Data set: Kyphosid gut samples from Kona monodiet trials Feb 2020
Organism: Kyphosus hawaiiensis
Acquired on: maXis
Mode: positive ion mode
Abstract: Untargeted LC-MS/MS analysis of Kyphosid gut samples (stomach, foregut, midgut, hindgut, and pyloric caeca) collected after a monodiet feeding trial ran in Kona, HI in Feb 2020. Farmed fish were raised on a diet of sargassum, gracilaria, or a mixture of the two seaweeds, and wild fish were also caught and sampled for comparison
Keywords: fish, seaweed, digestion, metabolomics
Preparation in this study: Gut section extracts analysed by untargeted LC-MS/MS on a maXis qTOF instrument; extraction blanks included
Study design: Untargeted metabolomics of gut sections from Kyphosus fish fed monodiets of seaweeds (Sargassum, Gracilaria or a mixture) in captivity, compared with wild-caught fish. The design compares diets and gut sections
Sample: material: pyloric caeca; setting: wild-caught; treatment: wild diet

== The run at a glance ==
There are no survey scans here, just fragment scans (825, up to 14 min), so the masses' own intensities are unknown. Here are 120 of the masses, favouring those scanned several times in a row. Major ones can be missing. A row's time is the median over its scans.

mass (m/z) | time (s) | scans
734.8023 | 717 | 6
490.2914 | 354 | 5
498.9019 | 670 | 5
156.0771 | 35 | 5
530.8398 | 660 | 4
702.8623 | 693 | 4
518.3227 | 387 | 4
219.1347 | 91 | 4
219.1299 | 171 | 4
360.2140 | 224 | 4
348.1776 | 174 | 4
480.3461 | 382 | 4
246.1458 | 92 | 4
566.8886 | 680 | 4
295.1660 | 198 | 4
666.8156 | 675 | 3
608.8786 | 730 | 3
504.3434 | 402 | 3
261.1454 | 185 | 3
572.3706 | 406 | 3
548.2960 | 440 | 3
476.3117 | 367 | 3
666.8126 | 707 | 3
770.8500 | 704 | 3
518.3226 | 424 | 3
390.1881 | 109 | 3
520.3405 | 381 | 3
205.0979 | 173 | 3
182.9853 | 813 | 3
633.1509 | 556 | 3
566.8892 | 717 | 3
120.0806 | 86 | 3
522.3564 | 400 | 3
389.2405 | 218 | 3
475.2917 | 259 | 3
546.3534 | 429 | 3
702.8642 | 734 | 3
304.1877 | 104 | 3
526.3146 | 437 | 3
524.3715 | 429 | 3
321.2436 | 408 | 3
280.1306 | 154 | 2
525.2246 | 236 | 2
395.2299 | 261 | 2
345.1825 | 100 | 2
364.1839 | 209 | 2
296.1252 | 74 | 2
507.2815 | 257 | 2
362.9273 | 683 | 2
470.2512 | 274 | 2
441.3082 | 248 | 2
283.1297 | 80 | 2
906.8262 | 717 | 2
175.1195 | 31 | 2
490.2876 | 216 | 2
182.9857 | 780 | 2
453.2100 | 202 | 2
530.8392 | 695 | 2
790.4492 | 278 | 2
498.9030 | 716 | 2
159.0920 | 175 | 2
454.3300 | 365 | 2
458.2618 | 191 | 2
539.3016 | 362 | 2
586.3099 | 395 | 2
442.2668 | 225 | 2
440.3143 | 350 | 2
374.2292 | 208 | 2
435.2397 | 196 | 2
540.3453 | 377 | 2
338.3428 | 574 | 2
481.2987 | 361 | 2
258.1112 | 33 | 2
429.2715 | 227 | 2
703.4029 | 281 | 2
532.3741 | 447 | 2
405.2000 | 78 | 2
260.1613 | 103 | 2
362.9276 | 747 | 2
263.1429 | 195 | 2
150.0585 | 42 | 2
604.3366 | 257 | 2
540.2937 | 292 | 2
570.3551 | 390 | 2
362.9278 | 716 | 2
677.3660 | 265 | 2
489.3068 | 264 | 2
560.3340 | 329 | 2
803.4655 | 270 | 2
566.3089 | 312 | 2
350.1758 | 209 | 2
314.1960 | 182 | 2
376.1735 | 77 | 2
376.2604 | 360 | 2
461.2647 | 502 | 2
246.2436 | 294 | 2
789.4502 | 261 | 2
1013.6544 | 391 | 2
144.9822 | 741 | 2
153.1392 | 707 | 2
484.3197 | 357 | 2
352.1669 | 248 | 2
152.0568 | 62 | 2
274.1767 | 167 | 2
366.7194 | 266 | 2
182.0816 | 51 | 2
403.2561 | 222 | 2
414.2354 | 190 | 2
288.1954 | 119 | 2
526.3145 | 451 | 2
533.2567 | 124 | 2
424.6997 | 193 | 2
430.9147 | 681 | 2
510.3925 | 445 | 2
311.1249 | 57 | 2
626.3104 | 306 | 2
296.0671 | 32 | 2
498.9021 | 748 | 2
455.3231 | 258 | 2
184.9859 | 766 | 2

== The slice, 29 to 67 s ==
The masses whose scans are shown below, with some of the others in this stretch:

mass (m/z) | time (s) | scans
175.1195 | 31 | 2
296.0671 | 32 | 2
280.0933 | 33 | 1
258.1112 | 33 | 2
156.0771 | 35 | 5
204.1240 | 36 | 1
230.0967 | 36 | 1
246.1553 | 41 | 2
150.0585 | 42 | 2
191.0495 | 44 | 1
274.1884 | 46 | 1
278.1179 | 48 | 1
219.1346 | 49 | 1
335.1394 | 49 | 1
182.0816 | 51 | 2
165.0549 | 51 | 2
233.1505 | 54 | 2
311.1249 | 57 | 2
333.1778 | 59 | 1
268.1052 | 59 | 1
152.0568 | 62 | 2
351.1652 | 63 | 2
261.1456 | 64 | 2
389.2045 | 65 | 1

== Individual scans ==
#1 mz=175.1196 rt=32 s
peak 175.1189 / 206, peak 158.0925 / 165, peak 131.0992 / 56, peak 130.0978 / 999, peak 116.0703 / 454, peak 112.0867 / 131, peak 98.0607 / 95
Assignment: Ion formula C6H15N4O2+; adduct and structure open. Class: Carboxylic acids and derivatives.
Assigned peaks:
- 175.1189 = precursor
- 158.0925 = C6H12N3O2+ (loss of NH3)
- 130.0978 = C5H12N3O+ (loss of CH3NO)
- 116.0703 = C5H10NO2+ (loss of CH5N3)
- 112.0867 = C5H10N3+ (loss of CH5NO2)
- 98.0607 = C5H8NO+ (loss of CH7N3O)

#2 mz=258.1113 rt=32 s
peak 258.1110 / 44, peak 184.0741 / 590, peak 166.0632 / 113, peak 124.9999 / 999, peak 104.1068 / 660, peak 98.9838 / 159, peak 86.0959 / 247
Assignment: Putatively Glycero-3-phosphocholine (C8H20NO6P, [M+H]+): P(=O)([O-])(OCC[N+](C)(C)C)OCC(O)CO.
Assigned peaks:
- 258.1110 = precursor
- 166.0632 = C5H13NO3P+ from *P(=O)([O-])OCC[N+](C)(C)C
- 124.9999 = C2H6O4P+
- 104.1068 = C5H14NO+ choline
- 98.9838 = H4O4P+
- 86.0959 = C5H12N+

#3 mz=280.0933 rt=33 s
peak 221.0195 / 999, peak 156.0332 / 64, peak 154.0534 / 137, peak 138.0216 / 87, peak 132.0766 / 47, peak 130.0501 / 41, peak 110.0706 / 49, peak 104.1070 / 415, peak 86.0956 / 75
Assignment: Appears at about the same time as scan 2, and together they fit one molecule, C8H20NO6P, as [M+H]+ there and [M+Na]+ here. The ion is then C8H20NNaO6P+.

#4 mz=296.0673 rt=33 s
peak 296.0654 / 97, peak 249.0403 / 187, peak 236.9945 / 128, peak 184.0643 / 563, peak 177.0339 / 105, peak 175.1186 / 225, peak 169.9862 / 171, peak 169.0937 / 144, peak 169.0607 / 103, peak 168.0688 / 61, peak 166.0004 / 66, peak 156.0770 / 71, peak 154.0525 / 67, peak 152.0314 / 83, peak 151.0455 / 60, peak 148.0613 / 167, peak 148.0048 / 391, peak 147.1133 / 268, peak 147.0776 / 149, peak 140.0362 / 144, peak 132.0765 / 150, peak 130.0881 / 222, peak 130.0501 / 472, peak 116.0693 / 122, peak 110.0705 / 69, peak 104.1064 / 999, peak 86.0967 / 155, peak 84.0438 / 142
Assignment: Appears at about the same time as scan 2, and the two masses fit one molecule, C8H20NO6P, as [M+H]+ there and [M+K]+ here. [M+K]+ of C8H20NO6P, probably Glycero-3-phosphocholine, C[N+](C)(C)CCOP(=O)([O-])OCC(O)CO. Class: Glycerophospholipids. This scan alone may not settle the call.
Candidates for C8H20NO6P [M+K]+, with the chance of each:
- 0.86 Glycero-3-phosphocholine, C[N+](C)(C)CCOP(=O)([O-])OCC(O)CO
- 0.14 other
Assigned peaks:
- 296.0654 = precursor
- 130.0501 = C5H8NO3+
- 104.1064 = C5H14NO+ choline
- 86.0967 = C5H12N+
- 84.0438 = C4H6NO+

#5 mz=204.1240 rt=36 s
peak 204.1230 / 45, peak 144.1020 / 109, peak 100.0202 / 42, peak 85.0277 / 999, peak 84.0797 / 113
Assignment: Ion formula C9H18NO4+; adduct and structure open.
Assigned peaks:
- 204.1230 = precursor
- 144.1020 = C7H14NO2+ (loss of C2H4O2)
- 85.0277 = C4H5O2+
- 84.0797 = C5H10N+

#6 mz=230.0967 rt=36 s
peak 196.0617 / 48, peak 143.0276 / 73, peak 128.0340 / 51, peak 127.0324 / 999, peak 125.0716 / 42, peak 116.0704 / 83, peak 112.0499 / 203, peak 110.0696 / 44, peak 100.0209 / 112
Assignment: Ion formula C9H16N3O2S+; adduct and structure open.
Assigned peaks:
- 143.0276 = C5H7N2OS+ (loss of C4H9NO)
- 127.0324 = C5H7N2S+
- 125.0716 = C6H9N2O+
- 116.0704 = C5H10NO2+
- 112.0499 = C4H6N3O+
- 100.0209 = C4H6NS+

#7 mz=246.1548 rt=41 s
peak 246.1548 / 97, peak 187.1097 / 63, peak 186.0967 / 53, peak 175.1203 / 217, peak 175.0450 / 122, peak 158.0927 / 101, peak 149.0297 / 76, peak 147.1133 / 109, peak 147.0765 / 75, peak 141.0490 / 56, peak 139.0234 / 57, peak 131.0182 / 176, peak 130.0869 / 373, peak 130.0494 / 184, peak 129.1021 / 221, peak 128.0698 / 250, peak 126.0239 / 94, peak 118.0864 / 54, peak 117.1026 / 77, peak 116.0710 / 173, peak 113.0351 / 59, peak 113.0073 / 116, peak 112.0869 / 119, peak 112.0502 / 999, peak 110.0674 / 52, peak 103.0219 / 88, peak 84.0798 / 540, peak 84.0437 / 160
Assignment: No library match. No confident formula. Low-mass fragments fit 130.0869 C6H12NO2+, 129.1021 C6H13N2O+, 117.1026 C5H13N2O+, 112.0502 C4H6N3O+, 84.0798 C5H10N+. Possible markers: 84.0798 (lysine or pipecolate immonium).

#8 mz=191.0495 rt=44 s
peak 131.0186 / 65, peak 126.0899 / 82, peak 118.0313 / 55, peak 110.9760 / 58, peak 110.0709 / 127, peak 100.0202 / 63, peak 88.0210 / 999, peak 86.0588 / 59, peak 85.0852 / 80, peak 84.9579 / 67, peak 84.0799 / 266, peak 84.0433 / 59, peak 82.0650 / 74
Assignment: C6H11N2O3S+; most likely C6H10N2O3S as [M+H]+. No structure assigned. Class: Carboxylic acids and derivatives.
Candidates for C6H10N2O3S [M+H]+, with the chance of each:
- 0.12 2-[[(4R)-1,3-thiazolidine-4-carbonyl]amino]acetic acid, O=C(O)CNC(=O)C1CSCN1 (in silico)
- 0.88 other
Assigned peaks:
- 118.0313 = C4H8NOS+ (loss of C2H3NO2)
- 88.0210 = C3H6NS+
- 84.0799 = C5H10N+
- 84.0433 = C4H6NO+
- 82.0650 = C5H8N+

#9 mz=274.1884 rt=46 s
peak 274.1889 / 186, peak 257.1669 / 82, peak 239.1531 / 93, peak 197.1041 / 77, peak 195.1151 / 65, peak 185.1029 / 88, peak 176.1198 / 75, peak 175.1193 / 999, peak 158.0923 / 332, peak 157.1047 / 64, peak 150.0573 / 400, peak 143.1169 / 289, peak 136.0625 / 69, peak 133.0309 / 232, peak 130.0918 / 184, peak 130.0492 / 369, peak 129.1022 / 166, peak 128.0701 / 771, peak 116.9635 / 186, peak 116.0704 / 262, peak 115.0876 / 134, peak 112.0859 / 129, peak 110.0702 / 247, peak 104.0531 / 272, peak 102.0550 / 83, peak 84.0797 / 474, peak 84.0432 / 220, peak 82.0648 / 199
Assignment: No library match. Formula candidates: C11H24N5O3+ 0.14. Low-mass fragments fit 129.1022 C6H13N2O+, 112.0859 C5H10N3+, 110.0702 C5H8N3+, 84.0797 C5H10N+, 82.0648 C5H8N+. Possible markers: 110.0702 (histidine immonium), 84.0797 (lysine or pipecolate immonium).

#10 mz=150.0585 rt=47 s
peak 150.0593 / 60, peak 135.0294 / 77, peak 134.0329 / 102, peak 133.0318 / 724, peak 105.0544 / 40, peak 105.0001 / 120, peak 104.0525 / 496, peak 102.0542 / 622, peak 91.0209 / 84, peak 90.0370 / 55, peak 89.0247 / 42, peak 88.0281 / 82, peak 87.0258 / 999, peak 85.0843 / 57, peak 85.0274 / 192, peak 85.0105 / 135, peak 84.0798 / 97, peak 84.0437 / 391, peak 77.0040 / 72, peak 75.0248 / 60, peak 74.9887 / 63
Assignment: Ion formula C5H12NO2S+; adduct and structure open. Class: Carboxylic acids and derivatives.
Assigned peaks:
- 150.0593 = precursor
- 133.0318 = C5H9O2S+ (loss of NH3)
- 105.0001 = C3H5O2S+ (loss of C2H7N)
- 104.0525 = C4H10NS+ (loss of CH2O2)
- 102.0542 = C4H8NO2+ (loss of CH4S)
- 91.0209 = C3H7OS+ (loss of C2H5NO)
- 90.0370 = C3H8NS+ (loss of C2H4O2)
- 87.0258 = C4H7S+ (loss of CH5NO2)
- 85.0274 = C4H5O2+
- 85.0105 = C4H5S+
- 84.0798 = C5H10N+ (loss of H2O2S)
- 84.0437 = C4H6NO+

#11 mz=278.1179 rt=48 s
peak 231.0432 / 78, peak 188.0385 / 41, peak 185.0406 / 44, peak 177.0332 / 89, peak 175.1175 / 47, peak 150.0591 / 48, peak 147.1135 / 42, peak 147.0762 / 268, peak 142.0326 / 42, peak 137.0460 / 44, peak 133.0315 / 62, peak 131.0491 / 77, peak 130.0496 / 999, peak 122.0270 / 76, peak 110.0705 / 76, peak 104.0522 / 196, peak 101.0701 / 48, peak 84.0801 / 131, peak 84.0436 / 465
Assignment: Best ion formula, uncertain: C10H20N3O4S+. Class: Carboxylic acids and derivatives.
Candidates for C10H19N3O4S [M+H]+, with the chance of each:
- 0.23 H-Met-Gln-OH, CSCCC(N)C(=O)NC(CCC(N)=O)C(=O)O
- 0.08 Methionyl-Gamma-glutamate, CSCCC(N)C(=O)NC(=O)CCC(N)C(=O)O
- 0.04 CC(C)(S)C(N)C(=O)NC(CCC(N)=O)C(=O)O
- 0.65 other
Assigned peaks:
- 177.0332 = C5H9N2O3S+
- 147.1135 = C6H15N2O2+
- 147.0762 = C5H11N2O3+
- 142.0326 = C6H8NOS+
- 133.0315 = C5H9O2S+
- 131.0491 = C9H7O+
- 130.0496 = C5H8NO3+
- 122.0270 = C3H8NO2S+
- 110.0705 = C5H8N3+
- 104.0522 = C4H10NS+
- 101.0701 = C4H9N2O+
- 84.0801 = C5H10N+
- 84.0436 = C4H6NO+

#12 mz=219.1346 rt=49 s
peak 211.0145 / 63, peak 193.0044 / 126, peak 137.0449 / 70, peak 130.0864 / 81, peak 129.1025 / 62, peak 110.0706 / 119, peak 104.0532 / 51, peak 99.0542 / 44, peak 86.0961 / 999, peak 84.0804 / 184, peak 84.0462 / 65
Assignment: Best ion formula, uncertain: C9H19N2O4+. Class: Carboxylic acids and derivatives.
Assigned peaks:
- 130.0864 = C6H12NO2+ (loss of C3H7NO2)
- 129.1025 = C6H13N2O+ (loss of C3H6O3)
- 99.0542 = C4H7N2O+
- 86.0961 = C5H12N+
- 84.0804 = C5H10N+

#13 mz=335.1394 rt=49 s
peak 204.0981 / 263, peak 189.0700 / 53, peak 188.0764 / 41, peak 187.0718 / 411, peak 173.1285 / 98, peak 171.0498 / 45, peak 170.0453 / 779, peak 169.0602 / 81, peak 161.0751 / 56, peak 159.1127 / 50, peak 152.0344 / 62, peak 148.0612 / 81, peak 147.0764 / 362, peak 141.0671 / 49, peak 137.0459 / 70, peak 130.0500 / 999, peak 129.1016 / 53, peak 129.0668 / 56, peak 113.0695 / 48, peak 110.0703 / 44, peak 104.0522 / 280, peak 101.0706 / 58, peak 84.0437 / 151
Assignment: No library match. Formula candidates: C12H23N4O5S+ 0.08. Low-mass fragments fit 169.0602 C7H9N2O3+, 130.0500 C5H8NO3+, 101.0706 C4H9N2O+, 84.0437 C4H6NO+. Possible markers: 84.0437 (glutamate or glutamine fragment).

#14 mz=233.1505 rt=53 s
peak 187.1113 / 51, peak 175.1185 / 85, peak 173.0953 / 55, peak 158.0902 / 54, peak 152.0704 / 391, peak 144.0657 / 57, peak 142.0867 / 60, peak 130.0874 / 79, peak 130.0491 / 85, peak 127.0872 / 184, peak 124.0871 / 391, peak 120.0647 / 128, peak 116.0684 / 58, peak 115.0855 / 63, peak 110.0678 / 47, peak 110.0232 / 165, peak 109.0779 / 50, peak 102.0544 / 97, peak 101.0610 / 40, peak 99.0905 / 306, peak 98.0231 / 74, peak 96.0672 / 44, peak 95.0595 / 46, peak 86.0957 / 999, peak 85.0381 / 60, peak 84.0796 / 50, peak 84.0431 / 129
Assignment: Best ion formula, uncertain: C10H21N2O4+. Class: Carboxylic acids and derivatives.
Assigned peaks:
- 152.0704 = C8H10NO2+
- 144.0657 = C6H10NO3+ (loss of C4H11NO)
- 142.0867 = C7H12NO2+ (loss of C3H9NO2)
- 130.0491 = C5H8NO3+
- 127.0872 = C6H11N2O+
- 120.0647 = C4H10NO3+
- 115.0855 = C5H11N2O+
- 110.0232 = C5H4NO2+
- 102.0544 = C4H8NO2+
- 99.0905 = C5H11N2+
- 98.0231 = C4H4NO2+
- 95.0595 = C5H7N2+
- 86.0957 = C5H12N+

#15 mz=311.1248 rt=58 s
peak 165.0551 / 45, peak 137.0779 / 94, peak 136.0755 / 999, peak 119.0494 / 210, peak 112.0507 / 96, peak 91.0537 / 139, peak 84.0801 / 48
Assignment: [M+H]+ of C14H18N2O6; probably tyrosylglutamic acid, NC(Cc1ccc(O)cc1)C(=O)NC(CCC(=O)O)C(=O)O or a near isomer. Class: Carboxylic acids and derivatives.
Assigned peaks:
- 165.0551 = C9H9O3+
- 136.0755 = C8H10NO+
- 119.0494 = C8H7O+
- 91.0537 = C7H7+
- 84.0801 = C5H10N+

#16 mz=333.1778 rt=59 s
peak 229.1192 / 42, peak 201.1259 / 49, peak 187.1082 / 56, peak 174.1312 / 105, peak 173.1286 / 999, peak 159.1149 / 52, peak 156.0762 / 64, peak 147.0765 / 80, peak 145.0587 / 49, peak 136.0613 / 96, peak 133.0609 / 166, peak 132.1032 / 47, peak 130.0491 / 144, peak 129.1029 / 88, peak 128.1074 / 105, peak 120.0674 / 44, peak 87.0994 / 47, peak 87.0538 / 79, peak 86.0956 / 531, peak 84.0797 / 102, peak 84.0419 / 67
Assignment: Best ion formula, uncertain: C13H25N4O6+.
Candidates for C13H24N4O6 [M+H]+, with the chance of each:
- 0.15 Ser-Ile-Asn, CCC(C)C(NC(=O)C(N)CO)C(=O)NC(CC(N)=O)C(=O)O
- 0.09 Ser-Leu-Asn, CC(C)CC(NC(=O)C(N)CO)C(=O)NC(CC(N)=O)C(=O)O
- 0.76 other
Assigned peaks:
- 187.1082 = C8H15N2O3+
- 173.1286 = C8H17N2O2+
- 156.0762 = C6H10N3O2+
- 147.0765 = C5H11N2O3+
- 133.0609 = C4H9N2O3+
- 130.0491 = C5H8NO3+
- 129.1029 = C6H13N2O+
- 128.1074 = C7H14NO+
- 86.0956 = C5H12N+
- 84.0797 = C5H10N+

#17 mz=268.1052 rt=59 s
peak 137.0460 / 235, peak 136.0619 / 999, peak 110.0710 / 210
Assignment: Adenosine, Nc1ncnc2c1ncn2C1OC(CO)C(O)C1O; C10H13N5O4, [M+H]+. No standard was run. Class: Purine nucleosides.
Candidates for C10H13N5O4 [M+H]+, with the chance of each:
- 0.90 Adenosine, Nc1ncnc2c1ncn2C1OC(CO)C(O)C1O
- 0.10 other
Assigned peaks:
- 137.0460 = C5H5N4O+
- 136.0619 = C5H6N5+ protonated adenine
- 110.0710 = C5H8N3+

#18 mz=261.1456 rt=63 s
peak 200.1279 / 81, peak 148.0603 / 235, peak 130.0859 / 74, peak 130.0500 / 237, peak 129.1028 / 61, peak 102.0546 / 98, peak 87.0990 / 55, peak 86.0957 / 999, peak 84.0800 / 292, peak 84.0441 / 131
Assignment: Formula C11H20N2O5, ion [M+H]+. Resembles Leu-Glu (CC(C)CC(N)C(=O)NC(CCC(=O)O)C(=O)O) but not peak for peak; possibly an isomer.
Assigned peaks:
- 148.0603 = C5H10NO4+
- 130.0859 = C6H12NO2+
- 130.0500 = C5H8NO3+
- 129.1028 = C6H13N2O+
- 102.0546 = C4H8NO2+
- 86.0957 = C5H12N+
- 84.0800 = C5H10N+
- 84.0441 = C4H6NO+

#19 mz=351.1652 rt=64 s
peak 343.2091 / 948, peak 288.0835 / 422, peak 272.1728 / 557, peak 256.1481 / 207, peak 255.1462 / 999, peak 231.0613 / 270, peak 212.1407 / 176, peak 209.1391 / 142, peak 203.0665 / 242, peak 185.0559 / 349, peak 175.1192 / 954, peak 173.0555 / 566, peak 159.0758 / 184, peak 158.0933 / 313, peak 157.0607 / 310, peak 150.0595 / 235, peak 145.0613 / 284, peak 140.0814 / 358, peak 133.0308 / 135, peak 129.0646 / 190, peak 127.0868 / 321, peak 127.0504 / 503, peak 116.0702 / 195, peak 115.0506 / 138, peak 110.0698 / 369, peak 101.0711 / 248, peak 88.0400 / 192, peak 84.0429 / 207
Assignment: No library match. No confident formula. Low-mass fragments fit 159.0758 C6H11N2O3+, 140.0814 C6H10N3O+, 129.0646 C5H9N2O2+, 127.0868 C6H11N2O+, 116.0702 C5H10NO2+, 101.0711 C4H9N2O+, 88.0400 C3H6NO2+.

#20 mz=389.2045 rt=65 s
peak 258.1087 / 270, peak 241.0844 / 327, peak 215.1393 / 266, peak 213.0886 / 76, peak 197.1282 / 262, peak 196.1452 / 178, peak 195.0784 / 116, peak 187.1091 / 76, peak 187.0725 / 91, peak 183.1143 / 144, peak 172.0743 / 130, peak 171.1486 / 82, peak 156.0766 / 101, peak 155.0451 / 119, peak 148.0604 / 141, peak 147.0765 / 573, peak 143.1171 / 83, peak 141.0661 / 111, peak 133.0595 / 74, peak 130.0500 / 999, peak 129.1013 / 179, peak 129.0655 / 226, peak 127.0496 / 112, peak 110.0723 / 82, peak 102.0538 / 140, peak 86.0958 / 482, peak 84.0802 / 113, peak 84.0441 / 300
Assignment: C16H29N4O7+; most likely C16H28N4O7 as [M+H]+. No structure assigned.
Candidates for C16H28N4O7 [M+H]+, with the chance of each:
- 0.05 Glu-Gln-Leu, CC(C)CC(NC(=O)C(CCC(N)=O)NC(=O)C(N)CCC(=O)O)C(=O)O
- 0.05 Leu-Glu-Gln, CC(C)CC(N)C(=O)NC(CCC(=O)O)C(=O)NC(CCC(N)=O)C(=O)O
- 0.90 other
Assigned peaks:
- 258.1087 = C10H16N3O5+
- 215.1393 = C10H19N2O3+
- 197.1282 = C10H17N2O2+
- 195.0784 = C12H9N3+•
- 171.1486 = C9H19N2O+
- 156.0766 = C6H10N3O2+
- 155.0451 = C6H7N2O3+
- 148.0604 = C5H10NO4+
- 147.0765 = C5H11N2O3+
- 143.1171 = C7H15N2O+
- 141.0661 = C6H9N2O2+
- 133.0595 = C4H9N2O3+
- 130.0500 = C5H8NO3+
- 129.1013 = C6H13N2O+
- 129.0655 = C5H9N2O2+
- 127.0496 = C5H7N2O2+
- 102.0538 = C4H8NO2+
- 86.0958 = C5H12N+
- 84.0802 = C5H10N+
- 84.0441 = C4H6NO+

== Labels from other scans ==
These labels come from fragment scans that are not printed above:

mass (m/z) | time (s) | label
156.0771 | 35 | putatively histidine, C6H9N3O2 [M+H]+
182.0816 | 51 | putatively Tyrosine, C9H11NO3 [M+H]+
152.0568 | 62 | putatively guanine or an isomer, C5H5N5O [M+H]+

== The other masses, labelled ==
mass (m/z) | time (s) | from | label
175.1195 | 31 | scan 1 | C6H15N4O2+
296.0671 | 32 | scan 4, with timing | probably [M+K]+ of the molecule that gives 258.1112 (putatively Glycero-3-phosphocholine)
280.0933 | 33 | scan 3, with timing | probably [M+Na]+ of the molecule that gives 258.1112 (putatively Glycero-3-phosphocholine)
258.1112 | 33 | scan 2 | putatively Glycero-3-phosphocholine, C8H20NO6P [M+H]+
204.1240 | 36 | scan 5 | C9H18NO4+
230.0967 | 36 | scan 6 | C9H16N3O2S+
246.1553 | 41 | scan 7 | unknown
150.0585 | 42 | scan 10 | C5H12NO2S+
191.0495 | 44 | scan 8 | probably C6H10N2O3S [M+H]+
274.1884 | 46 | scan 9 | unknown
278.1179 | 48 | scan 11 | tentatively C10H20N3O4S+
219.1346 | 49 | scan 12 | tentatively C9H19N2O4+
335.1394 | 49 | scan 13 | unknown
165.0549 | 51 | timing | probably [M+H-NH3]+ of the molecule that gives 182.0816 (putatively Tyrosine)
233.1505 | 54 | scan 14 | tentatively C10H21N2O4+
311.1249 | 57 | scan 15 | likely tyrosylglutamic acid or an isomer, C14H18N2O6 [M+H]+
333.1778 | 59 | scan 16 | tentatively C13H25N4O6+
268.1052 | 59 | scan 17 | Adenosine, C10H13N5O4 [M+H]+
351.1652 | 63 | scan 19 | unknown
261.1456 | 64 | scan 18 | tentatively Leu-Glu or an isomer, C11H20N2O5 [M+H]+
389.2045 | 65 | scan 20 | probably C16H28N4O7 [M+H]+

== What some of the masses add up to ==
- At 33 s, 3 masses probably come from one molecule, putatively Glycero-3-phosphocholine (C8H20NO6P): 258.1112 [M+H]+, 280.0933 [M+Na]+ and 296.0671 [M+K]+.
- At 51 s, 2 masses probably come from one molecule, putatively Tyrosine (C9H11NO3): 182.0816 [M+H]+ and 165.0549 [M+H-NH3]+.